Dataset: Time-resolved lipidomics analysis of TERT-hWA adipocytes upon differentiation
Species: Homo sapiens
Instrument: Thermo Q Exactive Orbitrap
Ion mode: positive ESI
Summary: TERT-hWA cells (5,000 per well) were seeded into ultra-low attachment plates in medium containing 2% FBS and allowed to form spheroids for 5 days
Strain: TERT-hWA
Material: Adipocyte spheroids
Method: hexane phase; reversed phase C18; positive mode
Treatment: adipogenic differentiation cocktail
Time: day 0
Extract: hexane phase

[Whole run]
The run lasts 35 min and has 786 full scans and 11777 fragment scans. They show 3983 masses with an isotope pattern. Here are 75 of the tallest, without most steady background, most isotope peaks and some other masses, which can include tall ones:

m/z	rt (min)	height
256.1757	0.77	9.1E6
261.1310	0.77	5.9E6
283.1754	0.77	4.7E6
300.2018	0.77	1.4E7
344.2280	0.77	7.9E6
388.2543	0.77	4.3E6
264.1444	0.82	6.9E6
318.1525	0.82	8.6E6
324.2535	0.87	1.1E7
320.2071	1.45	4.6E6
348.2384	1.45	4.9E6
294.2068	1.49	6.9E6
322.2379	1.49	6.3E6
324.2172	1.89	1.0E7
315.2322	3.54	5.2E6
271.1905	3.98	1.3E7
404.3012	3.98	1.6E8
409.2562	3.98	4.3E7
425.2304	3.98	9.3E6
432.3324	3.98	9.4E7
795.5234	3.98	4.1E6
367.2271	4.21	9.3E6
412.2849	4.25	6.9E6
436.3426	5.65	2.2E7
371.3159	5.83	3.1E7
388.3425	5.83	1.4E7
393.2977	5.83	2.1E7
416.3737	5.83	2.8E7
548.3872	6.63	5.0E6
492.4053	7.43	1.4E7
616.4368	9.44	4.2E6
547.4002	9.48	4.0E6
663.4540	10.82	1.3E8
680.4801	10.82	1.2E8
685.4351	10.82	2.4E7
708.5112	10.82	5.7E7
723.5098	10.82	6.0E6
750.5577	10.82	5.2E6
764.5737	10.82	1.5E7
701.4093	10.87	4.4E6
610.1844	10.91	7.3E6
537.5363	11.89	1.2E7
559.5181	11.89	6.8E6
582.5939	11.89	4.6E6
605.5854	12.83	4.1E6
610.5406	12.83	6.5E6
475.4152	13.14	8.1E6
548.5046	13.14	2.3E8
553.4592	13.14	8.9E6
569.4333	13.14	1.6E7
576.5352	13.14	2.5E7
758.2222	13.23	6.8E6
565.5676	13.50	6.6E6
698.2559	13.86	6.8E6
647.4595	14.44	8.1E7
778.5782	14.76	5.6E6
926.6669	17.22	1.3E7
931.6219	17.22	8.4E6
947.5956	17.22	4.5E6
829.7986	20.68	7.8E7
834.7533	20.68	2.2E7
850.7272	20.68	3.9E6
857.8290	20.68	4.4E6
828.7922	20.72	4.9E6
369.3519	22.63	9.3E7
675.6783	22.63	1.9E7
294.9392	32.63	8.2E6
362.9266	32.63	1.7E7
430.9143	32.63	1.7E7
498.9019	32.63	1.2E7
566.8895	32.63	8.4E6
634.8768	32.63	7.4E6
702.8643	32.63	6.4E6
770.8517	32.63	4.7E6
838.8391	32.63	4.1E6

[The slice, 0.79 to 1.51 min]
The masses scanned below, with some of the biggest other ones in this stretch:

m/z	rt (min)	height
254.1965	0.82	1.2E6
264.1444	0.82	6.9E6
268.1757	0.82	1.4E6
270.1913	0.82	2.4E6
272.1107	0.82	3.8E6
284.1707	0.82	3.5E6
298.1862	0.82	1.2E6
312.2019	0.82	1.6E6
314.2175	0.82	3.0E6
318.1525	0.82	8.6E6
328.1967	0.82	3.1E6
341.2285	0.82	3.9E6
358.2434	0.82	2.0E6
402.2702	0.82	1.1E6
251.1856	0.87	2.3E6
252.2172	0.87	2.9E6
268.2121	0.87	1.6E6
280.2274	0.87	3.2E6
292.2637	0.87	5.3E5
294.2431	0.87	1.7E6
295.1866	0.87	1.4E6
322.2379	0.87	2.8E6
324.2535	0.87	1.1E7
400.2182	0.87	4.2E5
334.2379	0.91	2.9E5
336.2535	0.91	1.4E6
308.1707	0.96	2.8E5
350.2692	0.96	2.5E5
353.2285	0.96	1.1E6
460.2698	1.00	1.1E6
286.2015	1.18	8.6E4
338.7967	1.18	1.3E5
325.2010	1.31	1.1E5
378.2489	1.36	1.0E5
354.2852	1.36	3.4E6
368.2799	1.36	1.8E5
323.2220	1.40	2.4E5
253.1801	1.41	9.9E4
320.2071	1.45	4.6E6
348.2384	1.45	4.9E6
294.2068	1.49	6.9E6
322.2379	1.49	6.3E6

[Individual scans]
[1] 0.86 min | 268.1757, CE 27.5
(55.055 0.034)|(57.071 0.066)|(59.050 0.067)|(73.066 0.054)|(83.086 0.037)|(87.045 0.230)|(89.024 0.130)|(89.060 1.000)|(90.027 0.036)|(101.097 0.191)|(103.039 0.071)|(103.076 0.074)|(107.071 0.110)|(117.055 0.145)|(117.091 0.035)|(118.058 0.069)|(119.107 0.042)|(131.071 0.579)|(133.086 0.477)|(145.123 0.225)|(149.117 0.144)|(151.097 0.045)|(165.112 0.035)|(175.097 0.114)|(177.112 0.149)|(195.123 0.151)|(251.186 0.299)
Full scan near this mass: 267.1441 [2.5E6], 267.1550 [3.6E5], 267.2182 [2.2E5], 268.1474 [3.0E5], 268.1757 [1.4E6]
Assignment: Composition C11H26NO6+; not identified further.
Annotated peaks: 57.071 = C4H9+ | 59.050 = C3H7O+ | 73.066 = C4H9O+ | 87.045 = C4H7O2+ | 89.024 = C3H5O3+ | 89.060 = C4H9O2+ | 101.097 = C6H13O+ | 103.039 = C4H7O3+ | 103.076 = C5H11O2+ | 107.071 = C4H11O3+ | 117.055 = C5H9O3+ | 119.107 = C6H15O2+ | 131.071 = C6H11O3+ | 133.086 = C6H13O3+ | 145.123 = C8H17O2+ | 149.117 = C7H17O3+ | 151.097 = C6H15O4+ | 175.097 = C8H15O4+ | 177.112 = C8H17O4+ | 195.123 = C8H19O5+

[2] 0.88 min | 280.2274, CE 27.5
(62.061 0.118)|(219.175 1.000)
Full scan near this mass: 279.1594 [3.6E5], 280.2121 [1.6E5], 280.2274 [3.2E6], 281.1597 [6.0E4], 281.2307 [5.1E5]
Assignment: Ion C17H30NO2+, likely [M+H]+ of C17H29NO2; structure open. Class: Benzene and substituted derivatives.
Annotated peaks: 62.061 = C2H8NO+ | 219.175 = C15H23O+
Possible structures for C17H29NO2 [M+H]+ (probability): 2,6-ditert-butyl-4-[(2-hydroxyethylamino)methyl]phenol, CC(C)(C)c1cc(CNCCO)cc(C(C)(C)C)c1O (0.18) | other (0.82)

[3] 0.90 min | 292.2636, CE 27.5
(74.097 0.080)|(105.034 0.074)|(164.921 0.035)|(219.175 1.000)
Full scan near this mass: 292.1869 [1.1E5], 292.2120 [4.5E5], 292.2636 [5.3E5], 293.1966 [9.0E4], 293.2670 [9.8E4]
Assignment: Composition C19H34NO+; not identified further. Class: Benzene and substituted derivatives.
Annotated peaks: 74.097 = C4H12N+ | 105.034 = C7H5O+ | 219.175 = C15H23O+

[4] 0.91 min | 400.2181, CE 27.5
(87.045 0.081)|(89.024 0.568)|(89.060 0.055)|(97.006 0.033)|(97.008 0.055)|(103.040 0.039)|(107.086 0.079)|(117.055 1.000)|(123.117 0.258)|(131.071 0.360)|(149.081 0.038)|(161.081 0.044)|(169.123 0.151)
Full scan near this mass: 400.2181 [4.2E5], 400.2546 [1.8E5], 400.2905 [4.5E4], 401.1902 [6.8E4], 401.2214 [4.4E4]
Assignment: Ion C16H34NO10+, likely [M+NH4]+ of C16H30O10; structure open. Class: Carboxylic acids and derivatives.
Annotated peaks: 87.045 = C4H7O2+ | 89.024 = C3H5O3+ | 89.060 = C4H9O2+ | 107.086 = C8H11+ | 117.055 = C5H9O3+ | 123.117 = C9H15+ | 131.071 = C6H11O3+ | 161.081 = C7H13O4+ | 169.123 = C10H17O2+
Possible structures for C16H30O10 [M+NH4]+ (probability): CCOC(=O)OCCOCCOCCOCCOCCOC(=O)OCC (in silico) (0.09) | COC(=O)COCCOCCOCCOCCOCCOCC(=O)OC (0.08) | other (0.83)

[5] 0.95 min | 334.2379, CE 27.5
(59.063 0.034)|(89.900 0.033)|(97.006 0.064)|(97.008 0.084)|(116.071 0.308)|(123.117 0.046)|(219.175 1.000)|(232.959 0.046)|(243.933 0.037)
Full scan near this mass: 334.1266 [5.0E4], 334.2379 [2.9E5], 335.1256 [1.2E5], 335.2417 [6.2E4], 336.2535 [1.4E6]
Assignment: Composition C20H32NO3+; not identified further.
Annotated peaks: 116.071 = C5H10NO2+ | 123.117 = C9H15+ | 219.175 = C15H23O+

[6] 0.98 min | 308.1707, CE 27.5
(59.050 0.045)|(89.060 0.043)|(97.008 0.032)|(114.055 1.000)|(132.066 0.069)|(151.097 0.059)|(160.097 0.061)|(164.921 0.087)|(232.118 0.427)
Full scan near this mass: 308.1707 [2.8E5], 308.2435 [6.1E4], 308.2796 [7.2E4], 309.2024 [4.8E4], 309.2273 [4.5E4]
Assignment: Composition C13H26NO7+; not identified further.
Annotated peaks: 59.050 = C3H7O+ | 89.060 = C4H9O2+ | 114.055 = C5H8NO2+ | 132.066 = C5H10NO3+ | 151.097 = C6H15O4+ | 160.097 = C7H14NO3+ | 232.118 = C10H18NO5+

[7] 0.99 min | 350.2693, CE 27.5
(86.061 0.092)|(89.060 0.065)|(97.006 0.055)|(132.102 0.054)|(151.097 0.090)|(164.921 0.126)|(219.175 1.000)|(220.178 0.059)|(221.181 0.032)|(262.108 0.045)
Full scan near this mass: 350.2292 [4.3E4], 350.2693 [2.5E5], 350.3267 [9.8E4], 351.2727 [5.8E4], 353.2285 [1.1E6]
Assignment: Composition C21H36NO3+; not identified further.
Annotated peaks: 86.061 = C4H8NO+ | 132.102 = C6H14NO2+ | 219.175 = C15H23O+

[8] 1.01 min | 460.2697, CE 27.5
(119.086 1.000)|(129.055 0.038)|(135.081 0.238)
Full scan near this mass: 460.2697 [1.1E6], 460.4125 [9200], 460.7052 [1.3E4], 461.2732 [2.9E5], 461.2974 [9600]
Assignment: Precursor ion composition C26H38NO6+; no structure assigned.
Annotated peaks: 119.086 = C9H11+ | 135.081 = C9H11O+

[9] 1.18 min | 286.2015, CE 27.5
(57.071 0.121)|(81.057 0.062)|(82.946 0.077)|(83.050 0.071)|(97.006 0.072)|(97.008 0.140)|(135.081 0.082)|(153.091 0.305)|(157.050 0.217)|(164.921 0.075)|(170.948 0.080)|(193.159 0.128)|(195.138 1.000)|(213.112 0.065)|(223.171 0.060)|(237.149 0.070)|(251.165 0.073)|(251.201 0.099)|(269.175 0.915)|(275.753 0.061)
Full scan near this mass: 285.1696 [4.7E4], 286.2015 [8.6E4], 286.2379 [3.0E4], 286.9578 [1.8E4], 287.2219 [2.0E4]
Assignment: Ion C15H28NO4+, likely [M+NH4]+ of C15H24O4; structure open.
Annotated peaks: 57.071 = C4H9+ | 83.050 = C5H7O+ | 135.081 = C9H11O+ | 153.091 = C9H13O2+ | 157.050 = C7H9O4+ | 193.159 = C13H21O+ | 195.138 = C12H19O2+ | 213.112 = C11H17O4+ | 223.171 = C14H23O2+ | 237.149 = C14H21O3+ | 251.165 = C15H23O3+ | 269.175 = C15H25O4+

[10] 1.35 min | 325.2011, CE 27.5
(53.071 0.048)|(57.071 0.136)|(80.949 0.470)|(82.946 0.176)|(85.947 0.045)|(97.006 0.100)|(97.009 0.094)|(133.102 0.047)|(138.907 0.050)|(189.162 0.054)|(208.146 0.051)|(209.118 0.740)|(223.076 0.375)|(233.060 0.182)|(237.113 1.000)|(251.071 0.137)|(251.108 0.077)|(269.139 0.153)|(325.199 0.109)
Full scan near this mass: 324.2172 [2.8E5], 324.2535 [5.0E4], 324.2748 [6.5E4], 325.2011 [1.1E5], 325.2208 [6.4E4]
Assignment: Best ion formula, uncertain: C18H29O5+. This ion alone may not settle the call. The spectrum may be mixed.
Annotated peaks: 57.071 = C4H9+ | 133.102 = C10H13+ | 209.118 = C12H17O3+ | 237.113 = C13H17O4+ | 269.139 = C14H21O5+ | 325.199 = precursor

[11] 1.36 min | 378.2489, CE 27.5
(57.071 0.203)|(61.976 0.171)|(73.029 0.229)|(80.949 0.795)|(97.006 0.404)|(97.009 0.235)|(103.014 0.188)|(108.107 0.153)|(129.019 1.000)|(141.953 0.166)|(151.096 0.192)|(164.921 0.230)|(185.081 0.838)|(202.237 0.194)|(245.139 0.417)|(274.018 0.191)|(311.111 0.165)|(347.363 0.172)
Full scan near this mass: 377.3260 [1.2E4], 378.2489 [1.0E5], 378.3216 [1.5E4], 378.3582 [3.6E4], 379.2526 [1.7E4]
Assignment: Likely Tributyl citrate, CCCCOC(=O)CC(O)(CC(=O)OCCCC)C(=O)OCCCC or a close isomer (C18H32O7, [M+NH4]+). Much of the strong signal is not assigned to this ion.

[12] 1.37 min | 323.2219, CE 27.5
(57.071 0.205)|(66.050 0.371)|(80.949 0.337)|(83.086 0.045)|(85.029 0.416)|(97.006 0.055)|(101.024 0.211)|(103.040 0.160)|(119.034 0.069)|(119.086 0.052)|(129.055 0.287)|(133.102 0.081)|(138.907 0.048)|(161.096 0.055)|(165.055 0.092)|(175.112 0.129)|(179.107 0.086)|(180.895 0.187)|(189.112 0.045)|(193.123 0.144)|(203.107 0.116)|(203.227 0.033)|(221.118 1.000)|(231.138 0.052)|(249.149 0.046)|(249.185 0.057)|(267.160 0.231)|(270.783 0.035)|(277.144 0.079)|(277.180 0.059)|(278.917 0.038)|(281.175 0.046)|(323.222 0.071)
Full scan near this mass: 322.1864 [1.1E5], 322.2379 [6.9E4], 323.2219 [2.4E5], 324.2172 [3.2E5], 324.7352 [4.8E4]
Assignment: Ion C19H31O4+, likely [M+H]+ of C19H30O4; structure open.
Annotated peaks: 57.071 = C4H9+ | 83.086 = C6H11+ | 85.029 = C4H5O2+ | 101.024 = C4H5O3+ | 103.040 = C4H7O3+ | 119.034 = C4H7O4+ | 119.086 = C9H11+ | 129.055 = C6H9O3+ | 133.102 = C10H13+ | 161.096 = C11H13O+ | 165.055 = C9H9O3+ | 175.112 = C12H15O+ | 179.107 = C11H15O2+ | 189.112 = C9H17O4+ | 193.123 = C12H17O2+ | 221.118 = C13H17O3+ | 249.149 = C15H21O3+ | 249.185 = C16H25O2+ | 267.160 = C15H23O4+ | 277.180 = C17H25O3+ | 281.175 = C16H25O4+ | 323.222 = precursor

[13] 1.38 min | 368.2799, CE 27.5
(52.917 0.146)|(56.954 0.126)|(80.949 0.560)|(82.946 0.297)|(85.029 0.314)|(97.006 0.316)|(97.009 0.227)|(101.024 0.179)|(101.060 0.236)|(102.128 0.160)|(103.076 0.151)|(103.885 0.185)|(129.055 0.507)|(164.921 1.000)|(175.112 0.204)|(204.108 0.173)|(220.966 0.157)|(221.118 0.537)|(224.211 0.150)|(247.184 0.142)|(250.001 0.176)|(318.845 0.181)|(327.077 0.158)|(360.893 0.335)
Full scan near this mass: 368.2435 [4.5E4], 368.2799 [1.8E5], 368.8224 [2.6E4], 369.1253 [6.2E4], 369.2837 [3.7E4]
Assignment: Best ion formula, uncertain: C21H38NO4+. This ion alone may not settle the call. Much of the strong signal is not assigned to this ion.

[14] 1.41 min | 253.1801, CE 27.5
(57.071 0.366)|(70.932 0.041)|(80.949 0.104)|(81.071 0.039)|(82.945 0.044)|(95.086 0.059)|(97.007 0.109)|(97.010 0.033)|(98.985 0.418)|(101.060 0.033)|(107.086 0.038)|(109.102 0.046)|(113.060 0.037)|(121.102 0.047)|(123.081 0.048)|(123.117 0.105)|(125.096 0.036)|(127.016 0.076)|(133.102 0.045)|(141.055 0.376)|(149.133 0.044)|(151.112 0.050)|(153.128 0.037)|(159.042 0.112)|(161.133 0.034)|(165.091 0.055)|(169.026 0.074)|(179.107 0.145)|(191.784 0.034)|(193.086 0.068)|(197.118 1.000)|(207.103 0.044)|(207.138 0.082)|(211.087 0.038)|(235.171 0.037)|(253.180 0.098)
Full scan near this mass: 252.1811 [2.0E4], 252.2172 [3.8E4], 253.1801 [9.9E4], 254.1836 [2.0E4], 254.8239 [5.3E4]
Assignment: Ion C15H25O3+, likely [M+H]+ of C15H24O3; structure open.
Annotated peaks: 57.071 = C4H9+ | 95.086 = C7H11+ | 109.102 = C8H13+ | 121.102 = C9H13+ | 123.081 = C8H11O+ | 123.117 = C9H15+ | 133.102 = C10H13+ | 141.055 = C7H9O3+ | 149.133 = C11H17+ | 151.112 = C10H15O+ | 165.091 = C10H13O2+ | 179.107 = C11H15O2+ | 197.118 = C11H17O3+ | 207.138 = C13H19O2+ | 253.180 = precursor

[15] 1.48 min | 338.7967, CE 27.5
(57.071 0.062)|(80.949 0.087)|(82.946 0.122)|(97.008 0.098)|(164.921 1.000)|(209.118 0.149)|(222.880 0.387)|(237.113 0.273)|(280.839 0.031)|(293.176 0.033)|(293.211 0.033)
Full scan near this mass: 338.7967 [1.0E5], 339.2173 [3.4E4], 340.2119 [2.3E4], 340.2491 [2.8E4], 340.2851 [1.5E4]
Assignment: Likely inorganic or metal-containing ion. This scan alone may not settle the call.

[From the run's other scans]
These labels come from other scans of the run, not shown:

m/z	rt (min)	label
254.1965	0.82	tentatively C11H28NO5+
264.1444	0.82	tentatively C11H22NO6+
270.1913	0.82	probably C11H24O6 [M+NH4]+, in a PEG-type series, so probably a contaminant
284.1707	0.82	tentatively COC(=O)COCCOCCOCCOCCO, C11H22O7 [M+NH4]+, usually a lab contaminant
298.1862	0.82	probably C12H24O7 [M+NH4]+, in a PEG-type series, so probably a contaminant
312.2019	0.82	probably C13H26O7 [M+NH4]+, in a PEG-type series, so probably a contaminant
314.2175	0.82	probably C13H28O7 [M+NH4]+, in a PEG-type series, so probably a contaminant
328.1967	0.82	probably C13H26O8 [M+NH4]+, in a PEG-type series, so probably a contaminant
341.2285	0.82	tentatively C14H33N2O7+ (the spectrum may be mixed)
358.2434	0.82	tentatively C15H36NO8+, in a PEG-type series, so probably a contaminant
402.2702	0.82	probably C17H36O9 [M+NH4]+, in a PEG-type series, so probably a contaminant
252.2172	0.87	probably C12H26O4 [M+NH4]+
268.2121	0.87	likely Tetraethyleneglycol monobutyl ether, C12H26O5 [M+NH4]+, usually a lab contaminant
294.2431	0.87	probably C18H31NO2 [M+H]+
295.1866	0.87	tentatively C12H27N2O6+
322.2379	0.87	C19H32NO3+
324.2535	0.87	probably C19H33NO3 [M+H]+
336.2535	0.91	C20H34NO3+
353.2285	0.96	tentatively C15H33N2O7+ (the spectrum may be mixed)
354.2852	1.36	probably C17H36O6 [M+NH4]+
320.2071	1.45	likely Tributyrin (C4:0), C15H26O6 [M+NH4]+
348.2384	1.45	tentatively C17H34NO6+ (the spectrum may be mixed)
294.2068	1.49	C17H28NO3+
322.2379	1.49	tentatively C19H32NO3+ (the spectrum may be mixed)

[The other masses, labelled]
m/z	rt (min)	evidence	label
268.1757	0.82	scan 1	C11H26NO6+, in a PEG-type series, so probably a contaminant
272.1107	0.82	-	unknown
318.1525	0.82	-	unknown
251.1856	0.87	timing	probably [M+H]+ of the molecule that gives 268.2121 (likely Tetraethyleneglycol monobutyl ether), usually a lab contaminant
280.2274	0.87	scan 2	probably C17H29NO2 [M+H]+
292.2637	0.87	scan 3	C19H34NO+
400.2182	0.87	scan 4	probably C16H30O10 [M+NH4]+
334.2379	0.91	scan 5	C20H32NO3+
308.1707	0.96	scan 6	C13H26NO7+
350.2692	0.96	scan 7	C21H36NO3+
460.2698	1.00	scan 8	C26H38NO6+
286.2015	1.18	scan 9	probably C15H24O4 [M+NH4]+
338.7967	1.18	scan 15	probably an inorganic or metal-containing ion
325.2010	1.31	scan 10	tentatively C18H29O5+ (the spectrum may be mixed)
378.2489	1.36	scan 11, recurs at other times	likely Tributyl citrate or an isomer, C18H32O7 [M+NH4]+ (the spectrum may be mixed), usually a lab contaminant (perhaps background, or a peak's tail)
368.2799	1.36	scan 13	tentatively C21H38NO4+ (the spectrum may be mixed)
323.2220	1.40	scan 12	probably C19H30O4 [M+H]+
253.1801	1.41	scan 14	probably C15H24O3 [M+H]+

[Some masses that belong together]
- At 0.87 min, 2 masses probably come from one molecule, likely Tetraethyleneglycol monobutyl ether (C12H26O5), usually a lab contaminant: 268.2121 [M+NH4]+ and 251.1856 [M+H]+.